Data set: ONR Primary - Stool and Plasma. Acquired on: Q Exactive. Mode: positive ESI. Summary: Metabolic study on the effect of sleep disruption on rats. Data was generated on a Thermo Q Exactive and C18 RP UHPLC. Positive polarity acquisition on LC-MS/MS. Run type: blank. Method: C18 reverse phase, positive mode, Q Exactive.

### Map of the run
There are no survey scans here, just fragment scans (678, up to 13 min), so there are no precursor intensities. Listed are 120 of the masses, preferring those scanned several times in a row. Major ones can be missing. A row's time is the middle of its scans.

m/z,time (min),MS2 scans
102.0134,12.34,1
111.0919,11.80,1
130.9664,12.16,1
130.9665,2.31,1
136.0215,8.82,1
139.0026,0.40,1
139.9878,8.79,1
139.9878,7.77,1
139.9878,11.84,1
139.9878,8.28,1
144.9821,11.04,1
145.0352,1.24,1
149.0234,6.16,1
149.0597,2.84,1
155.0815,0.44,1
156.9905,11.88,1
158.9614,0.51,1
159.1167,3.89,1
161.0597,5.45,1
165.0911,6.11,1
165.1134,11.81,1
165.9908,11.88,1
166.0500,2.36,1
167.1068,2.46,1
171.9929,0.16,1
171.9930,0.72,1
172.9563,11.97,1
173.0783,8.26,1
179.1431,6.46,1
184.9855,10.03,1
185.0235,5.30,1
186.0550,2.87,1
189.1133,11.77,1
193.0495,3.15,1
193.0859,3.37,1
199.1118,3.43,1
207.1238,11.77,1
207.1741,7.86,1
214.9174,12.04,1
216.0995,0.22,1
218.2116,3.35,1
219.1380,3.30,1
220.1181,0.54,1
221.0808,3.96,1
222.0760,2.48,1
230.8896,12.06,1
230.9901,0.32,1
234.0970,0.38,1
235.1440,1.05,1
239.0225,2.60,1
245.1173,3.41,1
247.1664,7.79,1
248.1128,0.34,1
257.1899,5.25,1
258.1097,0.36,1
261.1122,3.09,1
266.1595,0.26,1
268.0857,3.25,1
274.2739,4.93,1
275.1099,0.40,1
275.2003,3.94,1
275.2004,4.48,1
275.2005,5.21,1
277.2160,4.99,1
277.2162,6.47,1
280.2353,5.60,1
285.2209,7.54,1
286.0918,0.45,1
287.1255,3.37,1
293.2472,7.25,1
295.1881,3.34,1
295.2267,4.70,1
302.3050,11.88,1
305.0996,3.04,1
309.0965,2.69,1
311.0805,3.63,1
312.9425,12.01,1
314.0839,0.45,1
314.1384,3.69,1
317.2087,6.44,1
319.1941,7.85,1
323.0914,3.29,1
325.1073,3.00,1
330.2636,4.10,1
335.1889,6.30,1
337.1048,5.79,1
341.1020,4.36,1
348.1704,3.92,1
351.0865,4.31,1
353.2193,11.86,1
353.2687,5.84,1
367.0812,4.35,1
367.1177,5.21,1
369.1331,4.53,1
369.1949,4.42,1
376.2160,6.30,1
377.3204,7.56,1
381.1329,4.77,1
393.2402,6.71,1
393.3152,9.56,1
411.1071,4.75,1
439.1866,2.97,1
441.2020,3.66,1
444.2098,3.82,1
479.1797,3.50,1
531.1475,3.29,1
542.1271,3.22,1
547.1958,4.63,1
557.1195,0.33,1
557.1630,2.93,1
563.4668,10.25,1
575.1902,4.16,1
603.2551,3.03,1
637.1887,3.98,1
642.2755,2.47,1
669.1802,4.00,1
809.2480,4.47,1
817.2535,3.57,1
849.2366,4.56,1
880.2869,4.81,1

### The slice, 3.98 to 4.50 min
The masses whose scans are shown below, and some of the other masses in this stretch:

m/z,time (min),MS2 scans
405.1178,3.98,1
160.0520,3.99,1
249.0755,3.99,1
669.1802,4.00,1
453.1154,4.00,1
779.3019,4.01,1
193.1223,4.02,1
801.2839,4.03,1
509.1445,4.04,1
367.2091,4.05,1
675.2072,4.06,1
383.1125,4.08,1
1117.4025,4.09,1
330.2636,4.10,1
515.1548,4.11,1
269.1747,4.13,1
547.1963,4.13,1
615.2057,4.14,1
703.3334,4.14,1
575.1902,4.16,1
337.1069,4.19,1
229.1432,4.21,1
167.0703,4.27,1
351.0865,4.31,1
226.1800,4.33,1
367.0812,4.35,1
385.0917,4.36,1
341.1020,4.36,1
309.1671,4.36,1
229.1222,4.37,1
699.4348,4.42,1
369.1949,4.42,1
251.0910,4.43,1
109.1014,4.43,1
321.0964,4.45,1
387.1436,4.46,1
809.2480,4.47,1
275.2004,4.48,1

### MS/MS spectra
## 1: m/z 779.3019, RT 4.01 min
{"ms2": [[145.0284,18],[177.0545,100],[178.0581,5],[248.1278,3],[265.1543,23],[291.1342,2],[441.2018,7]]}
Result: Ion C40H47N2O14+, likely [M+H]+ of C40H46N2O14; structure open. Estimated probability 0.89.
Fragment ions: 145.0284 C9H5O2+ | 177.0545 C10H9O3+ | 265.1543 C14H21N2O3+ | 441.2018 C24H29N2O6+

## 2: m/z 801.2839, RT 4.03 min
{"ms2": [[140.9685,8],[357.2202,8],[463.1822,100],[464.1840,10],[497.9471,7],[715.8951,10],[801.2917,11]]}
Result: Appears at about the same time as scan 1, and the two masses fit one molecule, C40H46N2O14, as [M+H]+ there and [M+Na]+ here. So this ion is probably C40H46N2NaO14+.
Fragment ions: 357.2202 C24H30NaO+ | 463.1822 C20H31O12+ | 801.2917 C40H46N2NaO14+ (precursor)

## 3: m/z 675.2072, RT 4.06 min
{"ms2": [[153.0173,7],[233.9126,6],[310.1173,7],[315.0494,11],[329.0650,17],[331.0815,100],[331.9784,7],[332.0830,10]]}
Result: Best ion formula, uncertain: C36H35O13+. Estimated probability 0.51.
Fragment ions: 315.0494 C16H11O7+ | 331.0815 C17H15O7+

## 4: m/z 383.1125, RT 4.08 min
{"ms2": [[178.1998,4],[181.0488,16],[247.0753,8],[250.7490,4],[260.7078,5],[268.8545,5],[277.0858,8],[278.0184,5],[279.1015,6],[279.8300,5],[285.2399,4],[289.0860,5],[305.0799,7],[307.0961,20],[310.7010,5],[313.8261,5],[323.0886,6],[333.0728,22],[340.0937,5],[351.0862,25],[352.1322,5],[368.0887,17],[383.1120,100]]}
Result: Ion formula C21H19O7+; adduct and structure open.

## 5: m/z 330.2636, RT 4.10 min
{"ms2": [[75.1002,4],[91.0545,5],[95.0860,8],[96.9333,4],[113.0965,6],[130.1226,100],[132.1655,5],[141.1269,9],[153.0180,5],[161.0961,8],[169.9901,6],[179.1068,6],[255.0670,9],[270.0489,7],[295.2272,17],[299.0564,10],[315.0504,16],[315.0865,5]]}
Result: Ion formula C18H36NO4+; adduct and structure open. Estimated probability 0.94.
Fragment ions: 91.0545 C7H7+ | 95.0860 C7H11+ | 113.0965 C7H13O+ | 130.1226 C7H16NO+ | 141.1269 C9H17O+ loss of C9H19NO3 | 161.0961 C11H13O+ | 179.1068 C11H15O2+ | 295.2272 C18H31O3+ loss of H2O + NH3

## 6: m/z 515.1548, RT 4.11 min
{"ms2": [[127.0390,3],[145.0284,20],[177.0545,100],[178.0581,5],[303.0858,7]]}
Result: Best ion formula, uncertain: C26H27O11+. Estimated probability 0.90.
Fragment ions: 145.0284 C9H5O2+ | 177.0545 C10H9O3+ | 303.0858 C16H15O6+

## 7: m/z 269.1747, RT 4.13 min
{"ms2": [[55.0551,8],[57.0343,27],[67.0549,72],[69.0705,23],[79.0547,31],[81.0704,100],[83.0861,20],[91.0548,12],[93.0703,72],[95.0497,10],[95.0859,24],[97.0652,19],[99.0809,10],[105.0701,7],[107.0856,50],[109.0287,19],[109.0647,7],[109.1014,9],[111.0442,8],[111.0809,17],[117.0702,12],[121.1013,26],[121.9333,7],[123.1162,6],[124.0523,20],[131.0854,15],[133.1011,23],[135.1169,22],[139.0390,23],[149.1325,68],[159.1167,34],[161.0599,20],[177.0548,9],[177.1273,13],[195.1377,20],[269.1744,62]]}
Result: Ion formula C15H25O4+; adduct and structure open. Estimated probability 1.00.
Fragment ions: 55.0551 C4H7+ | 57.0343 C3H5O+ | 67.0549 C5H7+ | 69.0705 C5H9+ | 79.0547 C6H7+ loss of C9H18O4 | 81.0704 C6H9+ loss of C9H16O4 | 83.0861 C6H11+ loss of C9H14O4 | 91.0548 C7H7+ loss of C8H18O4 | 93.0703 C7H9+ loss of C8H16O4 | 95.0497 C6H7O+ loss of C9H18O3 | 95.0859 C7H11+ loss of C8H14O4 | 97.0652 C6H9O+ loss of C9H16O3 | 99.0809 C6H11O+ loss of C9H14O3 | 105.0701 C8H9+ loss of C7H16O4 | 107.0856 C8H11+ loss of C7H14O4 | 109.0287 C6H5O2+ loss of C9H20O2 | 109.0647 C7H9O+ loss of C8H16O3 | 109.1014 C8H13+ loss of C7H12O4 | 111.0442 C6H7O2+ loss of C9H18O2 | 111.0809 C7H11O+ loss of C8H14O3 | 117.0702 C9H9+ | 121.1013 C9H13+ loss of C6H12O4 | 123.1162 C9H15+ loss of C6H10O4 | 124.0523 C7H8O2+• | 131.0854 C10H11+ | 133.1011 C10H13+ loss of C5H12O4 | 135.1169 C10H15+ loss of C5H10O4 | 139.0390 C7H7O3+ loss of C8H18O | 149.1325 C11H17+ loss of C4H8O4 | 159.1167 C12H15+ | 177.1273 C12H17O+ loss of C3H8O3 | 195.1377 C12H19O2+ loss of C3H6O2 | 269.1744 C15H25O4+ (precursor)

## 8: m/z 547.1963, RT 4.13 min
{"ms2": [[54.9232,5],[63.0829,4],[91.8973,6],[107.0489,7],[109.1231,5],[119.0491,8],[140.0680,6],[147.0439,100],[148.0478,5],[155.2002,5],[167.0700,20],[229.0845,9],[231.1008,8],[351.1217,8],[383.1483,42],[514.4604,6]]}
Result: Best ion formula, uncertain: C31H31O9+. Estimated probability 0.77.
Fragment ions: 107.0489 C7H7O+ | 119.0491 C8H7O+ | 147.0439 C9H7O2+ | 167.0700 C9H11O3+

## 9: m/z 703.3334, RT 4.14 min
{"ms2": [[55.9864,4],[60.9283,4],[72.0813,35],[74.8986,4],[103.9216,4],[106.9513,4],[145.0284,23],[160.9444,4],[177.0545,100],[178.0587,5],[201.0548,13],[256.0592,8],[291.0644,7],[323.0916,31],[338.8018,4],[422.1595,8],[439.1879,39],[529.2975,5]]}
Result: Ion C38H47N4O9+, likely [M+H]+ of C38H46N4O9; structure open. Estimated probability 0.94.
Fragment ions: 72.0813 C4H10N+ | 145.0284 C9H5O2+ | 177.0545 C10H9O3+ | 201.0548 C12H9O3+ | 323.0916 C19H15O5+ | 422.1595 C24H24NO6+ | 439.1879 C24H27N2O6+ | 529.2975 C35H37N4O+

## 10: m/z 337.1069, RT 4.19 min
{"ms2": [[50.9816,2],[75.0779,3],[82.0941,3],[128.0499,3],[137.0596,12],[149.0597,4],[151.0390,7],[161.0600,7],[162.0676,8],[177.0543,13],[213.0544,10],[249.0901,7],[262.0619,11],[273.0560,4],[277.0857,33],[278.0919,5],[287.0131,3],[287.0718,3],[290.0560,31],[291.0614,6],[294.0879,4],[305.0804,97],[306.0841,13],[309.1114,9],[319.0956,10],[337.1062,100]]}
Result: Ion formula C20H17O5+; adduct and structure open. Estimated probability 1.00.
Fragment ions: 137.0596 C8H9O2+ | 151.0390 C8H7O3+ loss of C12H10O2 | 161.0600 C10H9O2+ loss of C10H8O3 | 177.0543 C10H9O3+ loss of C10H8O2 | 213.0544 C13H9O3+ loss of C7H8O2 | 262.0619 C17H10O3+• | 277.0857 C18H13O3+ loss of C2H4O2 | 305.0804 C19H13O4+ loss of CH4O | 337.1062 C20H17O5+ (precursor)
Chance of each structure for C20H18O6 [M+H-H2O]+: 9% COc1cc(C=C(C=O)Oc2ccc(C=CC=O)cc2OC)ccc1O | 9% COc1cc(C2Oc3c(OC)cc(C=CC=O)cc3C2C=O)ccc1O | 6% COc1cc(C=C(C=O)c2c(C=CC=O)ccc(OC)c2O)ccc1O | 76% other

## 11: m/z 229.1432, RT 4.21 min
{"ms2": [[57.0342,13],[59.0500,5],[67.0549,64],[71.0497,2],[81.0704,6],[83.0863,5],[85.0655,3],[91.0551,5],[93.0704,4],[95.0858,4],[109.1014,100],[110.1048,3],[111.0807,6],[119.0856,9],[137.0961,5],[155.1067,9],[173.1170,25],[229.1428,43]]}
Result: Ion C12H21O4+, likely [M+H]+ of C12H20O4; structure open. Estimated probability 0.96.
Fragment ions: 57.0342 C3H5O+ loss of C9H16O3 | 59.0500 C3H7O+ loss of C9H14O3 | 67.0549 C5H7+ loss of C7H14O4 | 81.0704 C6H9+ loss of C6H12O4 | 83.0863 C6H11+ loss of C6H10O4 | 91.0551 C7H7+ | 93.0704 C7H9+ loss of C5H12O4 | 95.0858 C7H11+ loss of C5H10O4 | 109.1014 C8H13+ loss of C4H8O4 | 111.0807 C7H11O+ loss of C5H10O3 | 119.0856 C9H11+ | 137.0961 C9H13O+ loss of C3H8O3 | 155.1067 C9H15O2+ loss of C3H6O2 | 173.1170 C9H17O3+ loss of C3H4O | 229.1428 C12H21O4+ (precursor)

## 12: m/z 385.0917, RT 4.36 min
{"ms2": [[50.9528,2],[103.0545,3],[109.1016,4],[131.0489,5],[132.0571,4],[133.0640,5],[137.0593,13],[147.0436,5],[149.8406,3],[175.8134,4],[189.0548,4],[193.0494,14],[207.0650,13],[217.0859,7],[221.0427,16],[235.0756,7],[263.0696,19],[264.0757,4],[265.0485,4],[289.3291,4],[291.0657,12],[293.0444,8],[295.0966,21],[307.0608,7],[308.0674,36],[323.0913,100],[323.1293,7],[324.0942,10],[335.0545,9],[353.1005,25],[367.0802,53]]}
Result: Ion formula C20H17O8+; adduct and structure open. Estimated probability 0.99.
Fragment ions: 131.0489 C9H7O+ | 133.0640 C9H9O+ | 137.0593 C8H9O2+ | 147.0436 C9H7O2+ | 193.0494 C10H9O4+ loss of C10H8O4 | 207.0650 C11H11O4+ loss of C9H6O4 | 217.0859 C13H13O3+ loss of C7H4O5 | 235.0756 C16H11O2+ loss of C4H6O6 | 291.0657 C18H11O4+ loss of C2H6O4 | 293.0444 C17H9O5+ loss of C3H8O3 | 295.0966 C18H15O4+ loss of C2H2O4 | 307.0608 C18H11O5+ loss of C2H6O3 | 308.0674 C18H12O5+• | 323.0913 C19H15O5+ loss of CH2O3 | 335.0545 C19H11O6+
Chance of each structure for C20H16O8 [M+H]+: 12% COc1cc(-c2oc3c(OC)cc(C=CC(=O)O)cc3c2C(=O)O)ccc1O | 88% other

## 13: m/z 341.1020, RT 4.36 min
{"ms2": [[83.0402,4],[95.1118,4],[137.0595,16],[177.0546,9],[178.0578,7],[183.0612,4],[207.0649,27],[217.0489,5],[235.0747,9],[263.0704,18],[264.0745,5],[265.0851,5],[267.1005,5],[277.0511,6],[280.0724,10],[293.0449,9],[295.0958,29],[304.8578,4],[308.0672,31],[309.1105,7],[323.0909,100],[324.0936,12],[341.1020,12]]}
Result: Ion C19H17O6+, likely [M+H]+ of C19H16O6; structure open. Estimated probability 0.82.
Fragment ions: 137.0595 C8H9O2+ | 177.0546 C10H9O3+ loss of C9H8O3 | 207.0649 C11H11O4+ loss of C8H6O2 | 217.0489 C12H9O4+ loss of C7H8O2 | 263.0704 C17H11O3+ loss of C2H6O3 | 293.0449 C17H9O5+ | 323.0909 C19H15O5+ loss of H2O | 341.1020 C19H17O6+ (precursor)
Chance of each structure for C19H16O6 [M+H]+: 7% COc1cc(-c2c(O)c(C=O)cc3ccc(O)c(OC)c23)ccc1O | 5% COc1cc(-c2cc3cc(C=CC(=O)O)cc(OC)c3o2)ccc1O | 3% COc1ccc(-c2cc3cc(C=CC(=O)O)cc(OC)c3o2)cc1O | 85% other

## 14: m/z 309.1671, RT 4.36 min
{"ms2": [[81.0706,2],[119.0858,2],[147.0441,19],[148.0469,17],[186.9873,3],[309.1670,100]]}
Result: Ion formula C15H26NaO5+; adduct and structure open. This ion alone may not settle the call. Estimated probability 0.93.
Fragment ions: 81.0706 C6H9+ | 119.0858 C9H11+ | 147.0441 C9H7O2+ | 309.1670 C15H26NaO5+ (precursor)

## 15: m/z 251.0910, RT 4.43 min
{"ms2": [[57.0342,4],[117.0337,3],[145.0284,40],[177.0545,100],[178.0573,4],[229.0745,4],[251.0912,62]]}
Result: Ion formula C13H15O5+; adduct and structure open. Estimated probability 1.00.
Fragment ions: 57.0342 C3H5O+ loss of C10H10O4 | 145.0284 C9H5O2+ loss of C4H10O3 | 177.0545 C10H9O3+ loss of C3H6O2 | 251.0912 C13H15O5+ (precursor)
Chance of each structure: 17% COc1cc(C=CC(=O)OCC2CO2)ccc1O as [M+H]+ | 16% 1-feruloyl-glycerol, COc1cc(C=CC(=O)OCC(O)CO)ccc1O as [M+H-H2O]+ | 67% other

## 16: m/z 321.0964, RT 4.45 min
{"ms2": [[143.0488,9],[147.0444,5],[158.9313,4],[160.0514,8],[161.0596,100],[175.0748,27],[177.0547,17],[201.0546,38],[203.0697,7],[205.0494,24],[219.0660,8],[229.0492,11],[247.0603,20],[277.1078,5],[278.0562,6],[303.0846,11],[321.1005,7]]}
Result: Ion formula C16H17O7+; adduct and structure open. Estimated probability 1.00.
Fragment ions: 143.0488 C10H7O+ loss of C6H10O6 | 147.0444 C9H7O2+ loss of C7H10O5 | 161.0596 C10H9O2+ loss of C6H8O5 | 175.0748 C11H11O2+ loss of C5H6O5 | 177.0547 C10H9O3+ loss of C6H8O4 | 201.0546 C12H9O3+ loss of C4H8O4 | 203.0697 C12H11O3+ loss of C4H6O4 | 205.0494 C11H9O4+ loss of C5H8O3 | 219.0660 C12H11O4+ loss of C4H6O3 | 229.0492 C13H9O4+ loss of C3H8O3 | 247.0603 C13H11O5+ loss of C3H6O2 | 277.1078 C15H17O5+ loss of CO2 | 321.1005 C16H17O7+ (precursor)

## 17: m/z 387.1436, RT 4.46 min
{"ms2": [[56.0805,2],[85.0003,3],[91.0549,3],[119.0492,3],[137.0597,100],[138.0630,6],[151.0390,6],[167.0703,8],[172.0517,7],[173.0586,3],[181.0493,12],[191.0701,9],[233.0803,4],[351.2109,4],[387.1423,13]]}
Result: Ion C21H23O7+, likely [M+H]+ of C21H22O7; structure open. Estimated probability 0.73.
Fragment ions: 137.0597 C8H9O2+ | 151.0390 C8H7O3+ | 167.0703 C9H11O3+ | 181.0493 C9H9O4+ | 191.0701 C11H11O3+ loss of C10H12O4 | 387.1423 C21H23O7+ (precursor)

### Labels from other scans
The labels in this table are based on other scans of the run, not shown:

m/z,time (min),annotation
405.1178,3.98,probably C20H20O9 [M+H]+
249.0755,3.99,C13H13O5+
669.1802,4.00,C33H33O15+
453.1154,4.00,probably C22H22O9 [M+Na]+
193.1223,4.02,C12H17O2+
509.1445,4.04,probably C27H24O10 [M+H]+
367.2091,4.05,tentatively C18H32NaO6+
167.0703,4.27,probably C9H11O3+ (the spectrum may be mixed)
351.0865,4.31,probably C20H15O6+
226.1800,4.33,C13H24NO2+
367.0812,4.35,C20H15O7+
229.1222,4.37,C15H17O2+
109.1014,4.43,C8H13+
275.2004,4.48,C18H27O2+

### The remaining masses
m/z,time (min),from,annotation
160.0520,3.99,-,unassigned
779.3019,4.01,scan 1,probably C40H46N2O14 [M+H]+
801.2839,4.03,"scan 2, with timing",probably [M+Na]+ of the molecule that gives 779.3019 (C40H46N2O14)
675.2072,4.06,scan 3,tentatively C36H35O13+
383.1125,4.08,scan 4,probably C21H19O7+
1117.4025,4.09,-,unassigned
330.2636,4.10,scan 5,C18H36NO4+
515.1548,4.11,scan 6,tentatively C26H27O11+
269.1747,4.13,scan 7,C15H25O4+
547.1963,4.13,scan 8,tentatively C31H31O9+
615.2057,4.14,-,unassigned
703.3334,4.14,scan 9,probably C38H46N4O9 [M+H]+
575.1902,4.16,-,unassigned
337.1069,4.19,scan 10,C20H17O5+
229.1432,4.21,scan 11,probably C12H20O4 [M+H]+
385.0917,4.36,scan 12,C20H17O8+
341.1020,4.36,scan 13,probably C19H16O6 [M+H]+
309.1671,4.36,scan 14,probably C15H26NaO5+
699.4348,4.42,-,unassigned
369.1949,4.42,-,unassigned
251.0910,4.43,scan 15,C13H15O5+
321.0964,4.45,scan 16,C16H17O7+
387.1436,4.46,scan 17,probably C21H22O7 [M+H]+
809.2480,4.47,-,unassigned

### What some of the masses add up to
- At 4.01 min, 2 masses probably come from one molecule, C40H46N2O14: 779.3019 [M+H]+ and 801.2839 [M+Na]+.